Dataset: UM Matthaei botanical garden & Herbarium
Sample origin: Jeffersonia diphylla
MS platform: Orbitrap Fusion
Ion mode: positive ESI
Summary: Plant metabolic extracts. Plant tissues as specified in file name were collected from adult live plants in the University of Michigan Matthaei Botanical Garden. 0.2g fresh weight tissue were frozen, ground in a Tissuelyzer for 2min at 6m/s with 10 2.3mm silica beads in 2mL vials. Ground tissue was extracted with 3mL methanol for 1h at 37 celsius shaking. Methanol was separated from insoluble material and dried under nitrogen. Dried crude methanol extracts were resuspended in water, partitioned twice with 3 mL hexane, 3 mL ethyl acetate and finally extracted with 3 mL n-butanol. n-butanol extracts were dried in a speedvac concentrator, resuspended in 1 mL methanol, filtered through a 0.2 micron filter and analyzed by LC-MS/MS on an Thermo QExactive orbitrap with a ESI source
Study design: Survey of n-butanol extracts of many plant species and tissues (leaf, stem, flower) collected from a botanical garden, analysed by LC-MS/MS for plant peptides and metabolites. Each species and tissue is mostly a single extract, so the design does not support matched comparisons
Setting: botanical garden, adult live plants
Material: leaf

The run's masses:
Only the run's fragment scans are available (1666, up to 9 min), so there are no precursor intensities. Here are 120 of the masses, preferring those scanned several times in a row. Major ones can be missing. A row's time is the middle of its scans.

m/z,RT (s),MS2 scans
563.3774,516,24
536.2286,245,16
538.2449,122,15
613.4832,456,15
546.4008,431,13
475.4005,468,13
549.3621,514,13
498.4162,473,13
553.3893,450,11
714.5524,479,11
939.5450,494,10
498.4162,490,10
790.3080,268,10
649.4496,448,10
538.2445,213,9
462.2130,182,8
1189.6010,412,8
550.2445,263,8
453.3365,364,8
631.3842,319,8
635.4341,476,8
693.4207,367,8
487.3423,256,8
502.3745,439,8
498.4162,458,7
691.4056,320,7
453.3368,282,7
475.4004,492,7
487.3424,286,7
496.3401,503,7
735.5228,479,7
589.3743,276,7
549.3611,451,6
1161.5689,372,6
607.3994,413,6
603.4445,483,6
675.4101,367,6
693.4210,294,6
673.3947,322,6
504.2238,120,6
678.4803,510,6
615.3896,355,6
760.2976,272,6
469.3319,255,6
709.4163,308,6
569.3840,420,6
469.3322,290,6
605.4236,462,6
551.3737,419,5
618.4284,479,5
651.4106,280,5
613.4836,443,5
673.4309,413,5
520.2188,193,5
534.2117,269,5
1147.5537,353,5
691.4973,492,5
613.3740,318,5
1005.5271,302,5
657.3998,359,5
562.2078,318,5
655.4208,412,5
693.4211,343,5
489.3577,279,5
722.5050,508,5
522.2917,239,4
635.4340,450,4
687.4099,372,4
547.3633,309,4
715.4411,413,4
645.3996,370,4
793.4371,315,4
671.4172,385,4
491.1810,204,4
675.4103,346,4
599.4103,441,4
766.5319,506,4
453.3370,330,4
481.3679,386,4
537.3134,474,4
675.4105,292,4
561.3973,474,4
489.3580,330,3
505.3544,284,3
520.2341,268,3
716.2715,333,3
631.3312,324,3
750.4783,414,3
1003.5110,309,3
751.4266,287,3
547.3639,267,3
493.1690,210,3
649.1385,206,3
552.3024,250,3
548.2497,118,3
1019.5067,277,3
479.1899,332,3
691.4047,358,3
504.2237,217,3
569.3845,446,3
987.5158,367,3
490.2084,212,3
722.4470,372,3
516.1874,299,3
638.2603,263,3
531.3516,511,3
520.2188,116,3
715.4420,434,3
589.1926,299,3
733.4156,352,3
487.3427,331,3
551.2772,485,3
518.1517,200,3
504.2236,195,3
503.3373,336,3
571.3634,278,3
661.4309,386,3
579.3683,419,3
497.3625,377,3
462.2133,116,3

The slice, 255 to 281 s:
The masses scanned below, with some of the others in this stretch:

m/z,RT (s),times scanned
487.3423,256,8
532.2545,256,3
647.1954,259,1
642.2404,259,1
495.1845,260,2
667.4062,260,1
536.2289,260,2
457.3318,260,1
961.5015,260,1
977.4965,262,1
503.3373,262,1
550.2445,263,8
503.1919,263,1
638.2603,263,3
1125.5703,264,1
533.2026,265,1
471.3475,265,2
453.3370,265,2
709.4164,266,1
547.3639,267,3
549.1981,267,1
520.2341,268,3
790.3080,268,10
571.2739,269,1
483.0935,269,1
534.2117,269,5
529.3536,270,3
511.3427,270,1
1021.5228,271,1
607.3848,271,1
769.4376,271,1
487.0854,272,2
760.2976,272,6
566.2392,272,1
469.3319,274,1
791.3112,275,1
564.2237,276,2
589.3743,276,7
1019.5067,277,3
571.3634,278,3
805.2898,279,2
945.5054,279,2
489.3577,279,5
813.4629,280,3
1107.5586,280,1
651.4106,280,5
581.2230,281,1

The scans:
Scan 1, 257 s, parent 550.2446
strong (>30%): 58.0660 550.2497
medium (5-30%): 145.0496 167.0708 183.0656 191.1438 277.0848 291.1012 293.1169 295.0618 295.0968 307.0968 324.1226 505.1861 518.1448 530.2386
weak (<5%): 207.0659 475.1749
By mass alone: 58.0660 C3H8N+. Ranked ion formulas (unconfirmed): C31H36NO8+ 0.49.

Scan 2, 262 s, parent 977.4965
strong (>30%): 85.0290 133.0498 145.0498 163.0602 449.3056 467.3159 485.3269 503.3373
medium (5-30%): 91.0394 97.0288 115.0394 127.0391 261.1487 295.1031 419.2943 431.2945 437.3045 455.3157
Ion formula C47H77O21+; adduct and structure open. (p = 0.99).
Assigned peaks:
m/z 503.3373 C30H47O6+
m/z 485.3269 C30H45O5+
m/z 467.3159 C30H43O4+
m/z 455.3157 C29H43O4+
m/z 449.3056 C30H41O3+
m/z 437.3045 C29H41O3+
m/z 431.2945 C30H39O2+
m/z 419.2943 C29H39O2+
m/z 295.1031 C11H19O9+
m/z 261.1487 C16H21O3+
m/z 163.0602 C6H11O5+
m/z 145.0498 C6H9O4+
m/z 133.0498 C5H9O4+
m/z 127.0391 C6H7O3+
m/z 115.0394 C5H7O3+
m/z 97.0288 C5H5O2+
m/z 91.0394 C3H7O3+
m/z 85.0290 C4H5O2+

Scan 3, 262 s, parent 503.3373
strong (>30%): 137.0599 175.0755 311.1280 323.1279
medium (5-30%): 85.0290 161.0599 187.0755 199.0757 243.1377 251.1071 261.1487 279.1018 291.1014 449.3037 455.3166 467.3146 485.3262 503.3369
Tentative composition C30H47O6+. (p = 0.86).
Assigned peaks:
m/z 503.3369 C30H47O6+ precursor
m/z 485.3262 C30H45O5+ (H2O lost)
m/z 467.3146 C30H43O4+ (2 H2O lost)
m/z 455.3166 C29H43O4+ (CH4O2 lost)
m/z 449.3037 C30H41O3+ (3 H2O lost)
m/z 261.1487 C16H21O3+
m/z 251.1071 C17H15O2+
m/z 243.1377 C16H19O2+
m/z 199.0757 C13H11O2+
m/z 187.0755 C12H11O2+
m/z 175.0755 C11H11O2+
m/z 161.0599 C10H9O2+
m/z 137.0599 C8H9O2+
m/z 85.0290 C4H5O2+

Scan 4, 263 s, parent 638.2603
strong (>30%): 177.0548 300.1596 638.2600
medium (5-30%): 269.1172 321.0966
Likely formula C34H39NO11 ([M+H]+, ion C34H40NO11+). (p = 0.99).
Assigned peaks:
m/z 638.2600 C34H40NO11+ precursor
m/z 321.0966 C16H17O7+
m/z 300.1596 C18H22NO3+
m/z 269.1172 C17H17O3+
m/z 177.0548 C10H9O3+

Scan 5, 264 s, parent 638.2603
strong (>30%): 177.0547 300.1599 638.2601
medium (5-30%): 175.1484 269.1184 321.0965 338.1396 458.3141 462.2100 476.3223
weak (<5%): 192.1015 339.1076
Likely formula C34H39NO11 ([M+H]+, ion C34H40NO11+). (p = 0.97).
Assigned peaks:
m/z 638.2601 C34H40NO11+ precursor
m/z 339.1076 C16H19O8+
m/z 338.1396 C20H20NO4+
m/z 321.0965 C16H17O7+
m/z 300.1599 C18H22NO3+
m/z 269.1184 C17H17O3+
m/z 192.1015 C11H14NO2+
m/z 177.0547 C10H9O3+
m/z 175.1484 C13H19+

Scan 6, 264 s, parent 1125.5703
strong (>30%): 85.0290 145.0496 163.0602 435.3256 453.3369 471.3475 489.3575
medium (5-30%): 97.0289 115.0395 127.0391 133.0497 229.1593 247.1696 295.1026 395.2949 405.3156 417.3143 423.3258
Tentative composition C53H89O25+. (p = 0.56).
Assigned peaks:
m/z 489.3575 C30H49O5+
m/z 471.3475 C30H47O4+
m/z 453.3369 C30H45O3+
m/z 435.3256 C30H43O2+
m/z 423.3258 C29H43O2+
m/z 417.3143 C30H41O+
m/z 405.3156 C29H41O+
m/z 395.2949 C27H39O2+
m/z 295.1026 C11H19O9+
m/z 247.1696 C16H23O2+
m/z 229.1593 C16H21O+
m/z 163.0602 C6H11O5+
m/z 145.0496 C6H9O4+
m/z 133.0497 C5H9O4+
m/z 127.0391 C6H7O3+
m/z 115.0395 C5H7O3+
m/z 97.0289 C5H5O2+
m/z 85.0290 C4H5O2+

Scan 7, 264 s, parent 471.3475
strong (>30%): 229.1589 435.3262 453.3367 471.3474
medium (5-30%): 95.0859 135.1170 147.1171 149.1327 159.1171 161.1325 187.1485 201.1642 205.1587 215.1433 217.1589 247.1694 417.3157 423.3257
Ion formula C30H47O4+; adduct and structure open. (p = 1.00). Class: Prenol lipids.
Assigned peaks:
m/z 471.3474 C30H47O4+ precursor
m/z 453.3367 C30H45O3+ (H2O lost)
m/z 435.3262 C30H43O2+ (2 H2O lost)
m/z 423.3257 C29H43O2+ (CH4O2 lost)
m/z 417.3157 C30H41O+ (3 H2O lost)
m/z 247.1694 C16H23O2+
m/z 229.1589 C16H21O+
m/z 217.1589 C15H21O+
m/z 215.1433 C15H19O+
m/z 135.1170 C10H15+
m/z 95.0859 C7H11+

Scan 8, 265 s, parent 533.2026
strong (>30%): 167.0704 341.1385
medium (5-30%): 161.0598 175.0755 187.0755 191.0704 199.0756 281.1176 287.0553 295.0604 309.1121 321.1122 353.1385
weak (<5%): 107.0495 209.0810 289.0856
[M+H-H2O]+ of C27H34O12; a weak lead is COc1cc(C2Oc3c(OC)cc(C=CCO)cc3C2COC2OC(CO)C(O)C(O)C2O)cc(OC)c1O or something close to it. (p = 0.51). Class: 2-arylbenzofuran flavonoids.
Assigned peaks:
m/z 353.1385 C21H21O5+
m/z 341.1385 C20H21O5+
m/z 321.1122 C20H17O4+
m/z 309.1121 C19H17O4+
m/z 295.0604 C17H11O5+
m/z 289.0856 C19H13O3+
m/z 287.0553 C15H11O6+
m/z 281.1176 C18H17O3+
m/z 209.0810 C11H13O4+
m/z 199.0756 C13H11O2+
m/z 191.0704 C11H11O3+
m/z 187.0755 C12H11O2+
m/z 175.0755 C11H11O2+
m/z 167.0704 C9H11O3+
m/z 161.0598 C10H9O2+
m/z 107.0495 C7H7O+

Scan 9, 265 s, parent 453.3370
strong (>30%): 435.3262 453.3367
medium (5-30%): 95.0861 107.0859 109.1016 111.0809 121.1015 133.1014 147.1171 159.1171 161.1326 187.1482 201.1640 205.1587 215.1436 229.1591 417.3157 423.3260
Ion formula C30H45O3+; adduct and structure open. (p = 1.00). Class: Prenol lipids.
Assigned peaks:
m/z 453.3367 C30H45O3+ precursor
m/z 435.3262 C30H43O2+ (H2O lost)
m/z 423.3260 C29H43O2+ (CH2O lost)
m/z 417.3157 C30H41O+ (2 H2O lost)
m/z 229.1591 C16H21O+
m/z 215.1436 C15H19O+
m/z 111.0809 C7H11O+
m/z 109.1016 C8H13+
m/z 107.0859 C8H11+
m/z 95.0861 C7H11+

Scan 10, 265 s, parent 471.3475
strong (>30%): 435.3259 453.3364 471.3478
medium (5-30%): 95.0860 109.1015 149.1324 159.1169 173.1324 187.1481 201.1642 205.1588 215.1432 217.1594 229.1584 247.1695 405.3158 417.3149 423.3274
Ion formula C30H47O4+; adduct and structure open. (p = 1.00). Class: Prenol lipids.
Assigned peaks:
m/z 471.3478 C30H47O4+ precursor
m/z 453.3364 C30H45O3+ (H2O lost)
m/z 435.3259 C30H43O2+ (2 H2O lost)
m/z 423.3274 C29H43O2+ (CH4O2 lost)
m/z 417.3149 C30H41O+ (3 H2O lost)
m/z 405.3158 C29H41O+
m/z 247.1695 C16H23O2+
m/z 229.1584 C16H21O+
m/z 217.1594 C15H21O+
m/z 215.1432 C15H19O+
m/z 109.1015 C8H13+
m/z 95.0860 C7H11+

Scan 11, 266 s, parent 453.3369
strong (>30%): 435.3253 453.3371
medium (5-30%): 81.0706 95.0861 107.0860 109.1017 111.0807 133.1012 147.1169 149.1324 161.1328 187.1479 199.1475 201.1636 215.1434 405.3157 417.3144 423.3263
Ion formula C30H45O3+; adduct and structure open. (p = 0.99).
Assigned peaks:
m/z 453.3371 C30H45O3+ precursor
m/z 435.3253 C30H43O2+ (H2O lost)
m/z 423.3263 C29H43O2+ (CH2O lost)
m/z 417.3144 C30H41O+ (2 H2O lost)
m/z 405.3157 C29H41O+ (CH4O2 lost)
m/z 215.1434 C15H19O+
m/z 199.1475 C15H19+
m/z 111.0807 C7H11O+
m/z 109.1017 C8H13+
m/z 107.0860 C8H11+
m/z 95.0861 C7H11+
m/z 81.0706 C6H9+

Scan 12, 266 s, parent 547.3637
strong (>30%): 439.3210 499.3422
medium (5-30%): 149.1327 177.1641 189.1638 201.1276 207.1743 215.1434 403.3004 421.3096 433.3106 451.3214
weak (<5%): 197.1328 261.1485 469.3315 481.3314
Likely formula C32H50O7 ([M+H]+, ion C32H51O7+). (p = 0.90). Class: Prenol lipids.
Assigned peaks:
m/z 499.3422 C31H47O5+ (CH4O2 lost)
m/z 481.3314 C31H45O4+
m/z 469.3315 C30H45O4+ (C2H6O3 lost)
m/z 451.3214 C30H43O3+
m/z 439.3210 C29H43O3+
m/z 433.3106 C30H41O2+
m/z 421.3096 C29H41O2+
m/z 403.3004 C29H39O+
m/z 261.1485 C16H21O3+
m/z 215.1434 C15H19O+
m/z 207.1743 C14H23O+
m/z 201.1276 C14H17O+
m/z 197.1328 C15H17+
m/z 177.1641 C13H21+

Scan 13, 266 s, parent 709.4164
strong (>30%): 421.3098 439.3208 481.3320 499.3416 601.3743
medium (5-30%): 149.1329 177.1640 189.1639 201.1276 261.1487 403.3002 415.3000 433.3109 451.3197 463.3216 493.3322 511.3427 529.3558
Likely formula C38H60O12 ([M+H]+, ion C38H61O12+). (p = 0.76). Class: Prenol lipids.
Assigned peaks:
m/z 601.3743 C35H53O8+
m/z 511.3427 C32H47O5+
m/z 499.3416 C31H47O5+
m/z 481.3320 C31H45O4+
m/z 451.3197 C30H43O3+
m/z 439.3208 C29H43O3+
m/z 421.3098 C29H41O2+
m/z 261.1487 C16H21O3+
m/z 201.1276 C14H17O+
m/z 177.1640 C13H21+

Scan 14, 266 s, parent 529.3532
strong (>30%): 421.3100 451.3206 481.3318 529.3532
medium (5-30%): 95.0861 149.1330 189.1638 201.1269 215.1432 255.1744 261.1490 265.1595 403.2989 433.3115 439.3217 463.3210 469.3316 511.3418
Ion formula C32H49O6+; adduct and structure open. (p = 1.00).
Assigned peaks:
m/z 529.3532 C32H49O6+ precursor
m/z 511.3418 C32H47O5+ (H2O lost)
m/z 481.3318 C31H45O4+ (CH4O2 lost)
m/z 469.3316 C30H45O4+ (C2H4O2 lost)
m/z 463.3210 C31H43O3+
m/z 451.3206 C30H43O3+ (C2H6O3 lost)
m/z 439.3217 C29H43O3+ (C3H6O3 lost)
m/z 433.3115 C30H41O2+
m/z 421.3100 C29H41O2+
m/z 403.2989 C29H39O+
m/z 265.1595 C19H21O+
m/z 261.1490 C16H21O3+
m/z 255.1744 C18H23O+
m/z 215.1432 C15H19O+
m/z 201.1269 C14H17O+
m/z 95.0861 C7H11+

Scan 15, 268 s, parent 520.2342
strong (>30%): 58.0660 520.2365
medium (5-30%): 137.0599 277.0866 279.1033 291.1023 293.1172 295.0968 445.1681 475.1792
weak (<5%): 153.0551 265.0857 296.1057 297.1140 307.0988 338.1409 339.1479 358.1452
By mass alone: 153.0551 C8H9O3+, 58.0660 C3H8N+.

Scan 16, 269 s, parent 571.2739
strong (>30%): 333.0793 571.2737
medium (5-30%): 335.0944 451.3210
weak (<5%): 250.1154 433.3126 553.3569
Likely formula C26H44O12 ([M+Na]+, ion C26H44NaO12+). (p = 0.95). Class: Prenol lipids.
Assigned peaks:
m/z 571.2737 C26H44NaO12+ precursor
m/z 335.0944 C11H20NaO10+
m/z 333.0793 C11H18NaO10+

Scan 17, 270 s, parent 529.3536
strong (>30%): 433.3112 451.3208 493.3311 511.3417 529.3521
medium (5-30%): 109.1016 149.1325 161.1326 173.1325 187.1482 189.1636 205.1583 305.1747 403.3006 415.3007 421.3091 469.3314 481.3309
Ion formula C32H49O6+; adduct and structure open. (p = 1.00).
Assigned peaks:
m/z 529.3521 C32H49O6+ precursor
m/z 511.3417 C32H47O5+ (H2O lost)
m/z 493.3311 C32H45O4+ (2 H2O lost)
m/z 481.3309 C31H45O4+ (CH4O2 lost)
m/z 469.3314 C30H45O4+ (C2H4O2 lost)
m/z 451.3208 C30H43O3+ (C2H6O3 lost)
m/z 433.3112 C30H41O2+
m/z 421.3091 C29H41O2+
m/z 415.3007 C30H39O+
m/z 403.3006 C29H39O+
m/z 305.1747 C18H25O4+
m/z 109.1016 C8H13+

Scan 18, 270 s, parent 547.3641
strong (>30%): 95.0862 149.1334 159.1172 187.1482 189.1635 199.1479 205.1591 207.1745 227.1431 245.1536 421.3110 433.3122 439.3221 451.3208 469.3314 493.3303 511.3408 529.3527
Ion formula C32H51O7+; adduct and structure open. (p = 0.99). Class: Prenol lipids.
Assigned peaks:
m/z 529.3527 C32H49O6+ (H2O lost)
m/z 511.3408 C32H47O5+ (2 H2O lost)
m/z 493.3303 C32H45O4+ (3 H2O lost)
m/z 469.3314 C30H45O4+ (C2H6O3 lost)
m/z 451.3208 C30H43O3+
m/z 439.3221 C29H43O3+
m/z 433.3122 C30H41O2+
m/z 421.3110 C29H41O2+
m/z 245.1536 C16H21O2+
m/z 227.1431 C16H19O+
m/z 207.1745 C14H23O+
m/z 199.1479 C15H19+
m/z 95.0862 C7H11+

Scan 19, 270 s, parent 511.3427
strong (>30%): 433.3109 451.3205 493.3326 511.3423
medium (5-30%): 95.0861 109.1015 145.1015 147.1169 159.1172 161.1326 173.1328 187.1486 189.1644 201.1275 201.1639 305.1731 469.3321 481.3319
Tentative composition C32H47O5+. (p = 0.88).
Assigned peaks:
m/z 511.3423 C32H47O5+ precursor
m/z 493.3326 C32H45O4+ (H2O lost)
m/z 481.3319 C31H45O4+ (CH2O lost)
m/z 469.3321 C30H45O4+ (C2H2O lost)
m/z 451.3205 C30H43O3+ (C2H4O2 lost)
m/z 433.3109 C30H41O2+ (C2H6O3 lost)
m/z 201.1275 C14H17O+
m/z 145.1015 C11H13+
m/z 109.1015 C8H13+
m/z 95.0861 C7H11+

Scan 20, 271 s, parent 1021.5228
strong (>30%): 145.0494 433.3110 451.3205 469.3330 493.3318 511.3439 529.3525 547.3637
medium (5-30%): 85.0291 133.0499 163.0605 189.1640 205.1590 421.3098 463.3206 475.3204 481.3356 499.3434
Tentative composition C49H81O22+. (p = 0.78).
Assigned peaks:
m/z 511.3439 C32H47O5+
m/z 499.3434 C31H47O5+
m/z 493.3318 C32H45O4+
m/z 481.3356 C24H49O9+
m/z 475.3204 C32H43O3+
m/z 469.3330 C30H45O4+
m/z 463.3206 C31H43O3+
m/z 451.3205 C30H43O3+
m/z 433.3110 C30H41O2+
m/z 421.3098 C29H41O2+
m/z 163.0605 C6H11O5+
m/z 145.0494 C6H9O4+
m/z 133.0499 C5H9O4+
m/z 85.0291 C4H5O2+

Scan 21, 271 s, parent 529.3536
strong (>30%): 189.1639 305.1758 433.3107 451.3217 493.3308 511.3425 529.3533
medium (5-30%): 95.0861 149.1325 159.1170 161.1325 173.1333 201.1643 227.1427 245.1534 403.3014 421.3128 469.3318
Ion formula C32H49O6+; adduct and structure open. (p = 1.00).
Assigned peaks:
m/z 529.3533 C32H49O6+ precursor
m/z 511.3425 C32H47O5+ (H2O lost)
m/z 493.3308 C32H45O4+ (2 H2O lost)
m/z 469.3318 C30H45O4+ (C2H4O2 lost)
m/z 451.3217 C30H43O3+ (C2H6O3 lost)
m/z 433.3107 C30H41O2+
m/z 403.3014 C29H39O+
m/z 305.1758 C18H25O4+
m/z 245.1534 C16H21O2+
m/z 227.1427 C16H19O+
m/z 95.0861 C7H11+

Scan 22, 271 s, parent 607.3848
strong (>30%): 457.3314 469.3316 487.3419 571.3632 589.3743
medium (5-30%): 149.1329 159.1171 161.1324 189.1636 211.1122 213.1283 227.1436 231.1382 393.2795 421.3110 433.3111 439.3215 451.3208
Likely formula C34H54O9 ([M+H]+, ion C34H55O9+). (p = 0.97).
Assigned peaks:
m/z 589.3743 C34H53O8+ (H2O lost)
m/z 571.3632 C34H51O7+ (2 H2O lost)
m/z 487.3419 C30H47O5+
m/z 469.3316 C30H45O4+
m/z 457.3314 C29H45O4+
m/z 439.3215 C29H43O3+
m/z 231.1382 C15H19O2+
m/z 227.1436 C16H19O+
m/z 213.1283 C15H17O+
m/z 211.1122 C15H15O+

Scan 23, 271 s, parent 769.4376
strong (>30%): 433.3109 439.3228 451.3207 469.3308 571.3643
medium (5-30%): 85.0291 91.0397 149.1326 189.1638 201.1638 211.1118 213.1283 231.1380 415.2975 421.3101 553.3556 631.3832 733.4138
Ion formula C40H65O14+; adduct and structure open. (p = 1.00).
Assigned peaks:
m/z 733.4138 C40H61O12+ (2 H2O lost)
m/z 631.3832 C36H55O9+
m/z 571.3643 C34H51O7+
m/z 469.3308 C30H45O4+
m/z 451.3207 C30H43O3+
m/z 439.3228 C29H43O3+
m/z 421.3101 C29H41O2+
m/z 231.1380 C15H19O2+
m/z 213.1283 C15H17O+
m/z 211.1118 C15H15O+
m/z 91.0397 C3H7O3+
m/z 85.0291 C4H5O2+

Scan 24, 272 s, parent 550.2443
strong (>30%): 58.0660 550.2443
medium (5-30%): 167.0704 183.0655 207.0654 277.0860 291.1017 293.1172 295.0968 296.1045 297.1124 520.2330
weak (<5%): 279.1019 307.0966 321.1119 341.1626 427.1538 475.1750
Ion formula C31H36NO8+; adduct and structure open. (p = 0.97). Class: Isoflavonoids.
Assigned peaks:
m/z 550.2443 C31H36NO8+ precursor
m/z 520.2330 C30H34NO7+ (CH2O lost)
m/z 475.1750 C28H27O7+ (C3H9NO lost)
m/z 321.1119 C20H17O4+
m/z 307.0966 C19H15O4+
m/z 297.1124 C18H17O4+
m/z 296.1045 C18H16O4+•
m/z 295.0968 C18H15O4+
m/z 293.1172 C19H17O3+
m/z 291.1017 C19H15O3+
m/z 279.1019 C18H15O3+
m/z 277.0860 C18H13O3+
m/z 207.0654 C11H11O4+
m/z 183.0655 C9H11O4+
m/z 167.0704 C9H11O3+
m/z 58.0660 C3H8N+

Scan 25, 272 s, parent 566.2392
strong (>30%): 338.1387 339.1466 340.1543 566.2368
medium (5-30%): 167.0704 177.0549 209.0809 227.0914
Ranked ion formulas (unconfirmed): C31H36NO9+ 0.56. Under C31H36NO9+: fragment formulas: 340.1543 C20H22NO4+, 338.1387 C20H20NO4+, 227.0914 C11H15O5+, 209.0809 C11H13O4+, 177.0549 C10H9O3+, 167.0704 C9H11O3+.

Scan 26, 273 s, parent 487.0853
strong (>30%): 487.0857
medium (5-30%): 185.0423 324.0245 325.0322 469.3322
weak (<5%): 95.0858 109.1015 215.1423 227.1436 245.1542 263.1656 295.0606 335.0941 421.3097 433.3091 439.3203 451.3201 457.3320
Likely Myricitrin, CC1OC(Oc2c(-c3cc(O)c(O)c(O)c3)oc3cc(O)cc(O)c3c2=O)C(O)C(O)C1O or a close isomer (C21H20O12, [M+Na]+). (p = 0.85). Class: Flavonoids. This scan alone may not settle the call.
Assigned peaks:
m/z 487.0857 C21H20NaO12+ precursor
m/z 325.0322 C15H10NaO7+
m/z 324.0245 C15H9NaO7+•
m/z 295.0606 C17H11O5+
m/z 185.0423 C6H10NaO5+
m/z 109.1015 C8H13+
m/z 95.0858 C7H11+
Candidates for C21H20O12 [M+Na]+, with the chance of each:
Myricitrin, CC1OC(Oc2c(-c3cc(O)c(O)c(O)c3)oc3cc(O)cc(O)c3c2=O)C(O)C(O)C1O: 37%
none of these: 63%

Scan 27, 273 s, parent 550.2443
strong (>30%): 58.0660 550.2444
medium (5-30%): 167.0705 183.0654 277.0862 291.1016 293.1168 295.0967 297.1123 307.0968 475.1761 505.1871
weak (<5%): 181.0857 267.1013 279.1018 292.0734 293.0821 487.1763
Ion formula C31H36NO8+; adduct and structure open. (p = 0.97). Class: Isoflavonoids.
Assigned peaks:
m/z 550.2444 C31H36NO8+ precursor
m/z 505.1871 C29H29O8+ (C2H7N lost)
m/z 487.1763 C29H27O7+
m/z 475.1761 C28H27O7+ (C3H9NO lost)
m/z 307.0968 C19H15O4+
m/z 297.1123 C18H17O4+
m/z 295.0967 C18H15O4+
m/z 293.1168 C19H17O3+
m/z 293.0821 C18H13O4+
m/z 291.1016 C19H15O3+
m/z 279.1018 C18H15O3+
m/z 277.0862 C18H13O3+
m/z 267.1013 C17H15O3+
m/z 183.0654 C9H11O4+
m/z 181.0857 C10H13O3+
m/z 167.0705 C9H11O3+
m/z 58.0660 C3H8N+

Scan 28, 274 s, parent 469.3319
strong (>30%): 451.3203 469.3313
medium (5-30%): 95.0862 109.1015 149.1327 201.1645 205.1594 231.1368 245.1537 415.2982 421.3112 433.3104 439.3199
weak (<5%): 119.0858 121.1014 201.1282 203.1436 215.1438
Ion formula C30H45O4+; adduct and structure open. (p = 1.00).
Assigned peaks:
m/z 469.3313 C30H45O4+ precursor
m/z 451.3203 C30H43O3+ (H2O lost)
m/z 439.3199 C29H43O3+ (CH2O lost)
m/z 433.3104 C30H41O2+ (2 H2O lost)
m/z 421.3112 C29H41O2+ (CH4O2 lost)
m/z 415.2982 C30H39O+ (3 H2O lost)
m/z 245.1537 C16H21O2+
m/z 215.1438 C15H19O+
m/z 203.1436 C14H19O+
m/z 201.1282 C14H17O+
m/z 119.0858 C9H11+
m/z 109.1015 C8H13+
m/z 95.0862 C7H11+

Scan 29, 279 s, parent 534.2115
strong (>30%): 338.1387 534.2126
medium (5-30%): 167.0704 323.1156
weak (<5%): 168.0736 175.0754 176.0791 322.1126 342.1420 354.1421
Tentative composition C30H32NO8+. (p = 0.63).
Assigned peaks:
m/z 534.2126 C30H32NO8+ precursor
m/z 338.1387 C20H20NO4+
m/z 323.1156 C19H17NO4+•
m/z 175.0754 C11H11O2+
m/z 167.0704 C9H11O3+

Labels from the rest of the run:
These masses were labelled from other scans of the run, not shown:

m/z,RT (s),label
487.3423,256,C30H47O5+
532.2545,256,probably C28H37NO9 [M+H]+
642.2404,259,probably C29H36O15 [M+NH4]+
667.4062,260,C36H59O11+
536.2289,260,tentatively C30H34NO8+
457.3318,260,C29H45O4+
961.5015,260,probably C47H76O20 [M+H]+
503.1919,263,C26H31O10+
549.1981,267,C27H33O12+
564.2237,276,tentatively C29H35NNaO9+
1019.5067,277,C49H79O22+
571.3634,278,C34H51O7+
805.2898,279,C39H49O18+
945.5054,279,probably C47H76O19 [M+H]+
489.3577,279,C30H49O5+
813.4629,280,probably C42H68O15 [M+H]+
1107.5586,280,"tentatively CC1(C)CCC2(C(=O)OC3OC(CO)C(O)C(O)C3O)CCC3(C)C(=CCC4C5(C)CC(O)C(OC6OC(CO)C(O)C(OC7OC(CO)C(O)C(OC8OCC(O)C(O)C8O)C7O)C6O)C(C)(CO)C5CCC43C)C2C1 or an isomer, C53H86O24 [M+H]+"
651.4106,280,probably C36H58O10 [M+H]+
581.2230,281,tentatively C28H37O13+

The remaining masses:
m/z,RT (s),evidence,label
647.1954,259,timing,probably [M+Na]+ of the molecule that gives 642.2404 (C29H36O15)
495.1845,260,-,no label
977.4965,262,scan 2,C47H77O21+
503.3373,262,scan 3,tentatively C30H47O6+
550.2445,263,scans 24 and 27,C31H36NO8+
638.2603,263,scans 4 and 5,probably C34H39NO11 [M+H]+
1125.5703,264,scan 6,tentatively C53H89O25+
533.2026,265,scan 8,"tentatively COc1cc(C2Oc3c(OC)cc(C=CCO)cc3C2COC2OC(CO)C(O)C(O)C2O)cc(OC)c1O or an isomer, C27H34O12 [M+H-H2O]+"
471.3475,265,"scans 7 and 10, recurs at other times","C30H47O4+ (perhaps background, or a peak's tail)"
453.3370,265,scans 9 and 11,C30H45O3+
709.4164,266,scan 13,probably C38H60O12 [M+H]+
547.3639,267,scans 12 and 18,probably C32H50O7 [M+H]+
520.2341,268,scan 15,no label
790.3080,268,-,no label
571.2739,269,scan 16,probably C26H44O12 [M+Na]+
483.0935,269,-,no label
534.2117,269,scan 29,tentatively C30H32NO8+
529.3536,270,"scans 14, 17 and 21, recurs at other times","C32H49O6+ (perhaps background, or a peak's tail)"
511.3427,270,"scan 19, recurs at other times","tentatively C32H47O5+ (perhaps background, or a peak's tail)"
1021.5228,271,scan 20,tentatively C49H81O22+
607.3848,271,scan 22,probably C34H54O9 [M+H]+
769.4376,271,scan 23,C40H65O14+
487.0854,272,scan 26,"likely Myricitrin or an isomer, C21H20O12 [M+Na]+"
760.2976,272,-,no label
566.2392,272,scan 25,no label
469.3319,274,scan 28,C30H45O4+
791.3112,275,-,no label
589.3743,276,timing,probably [M+H-H2O]+ of the molecule that gives 607.3848 (C34H54O9)

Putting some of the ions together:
- At 259 s, 2 masses probably come from one molecule, C29H36O15: 642.2404 [M+NH4]+ and 647.1954 [M+Na]+.
- At 271 s, 2 masses probably come from one molecule, C34H54O9: 607.3848 [M+H]+ and 589.3743 [M+H-H2O]+.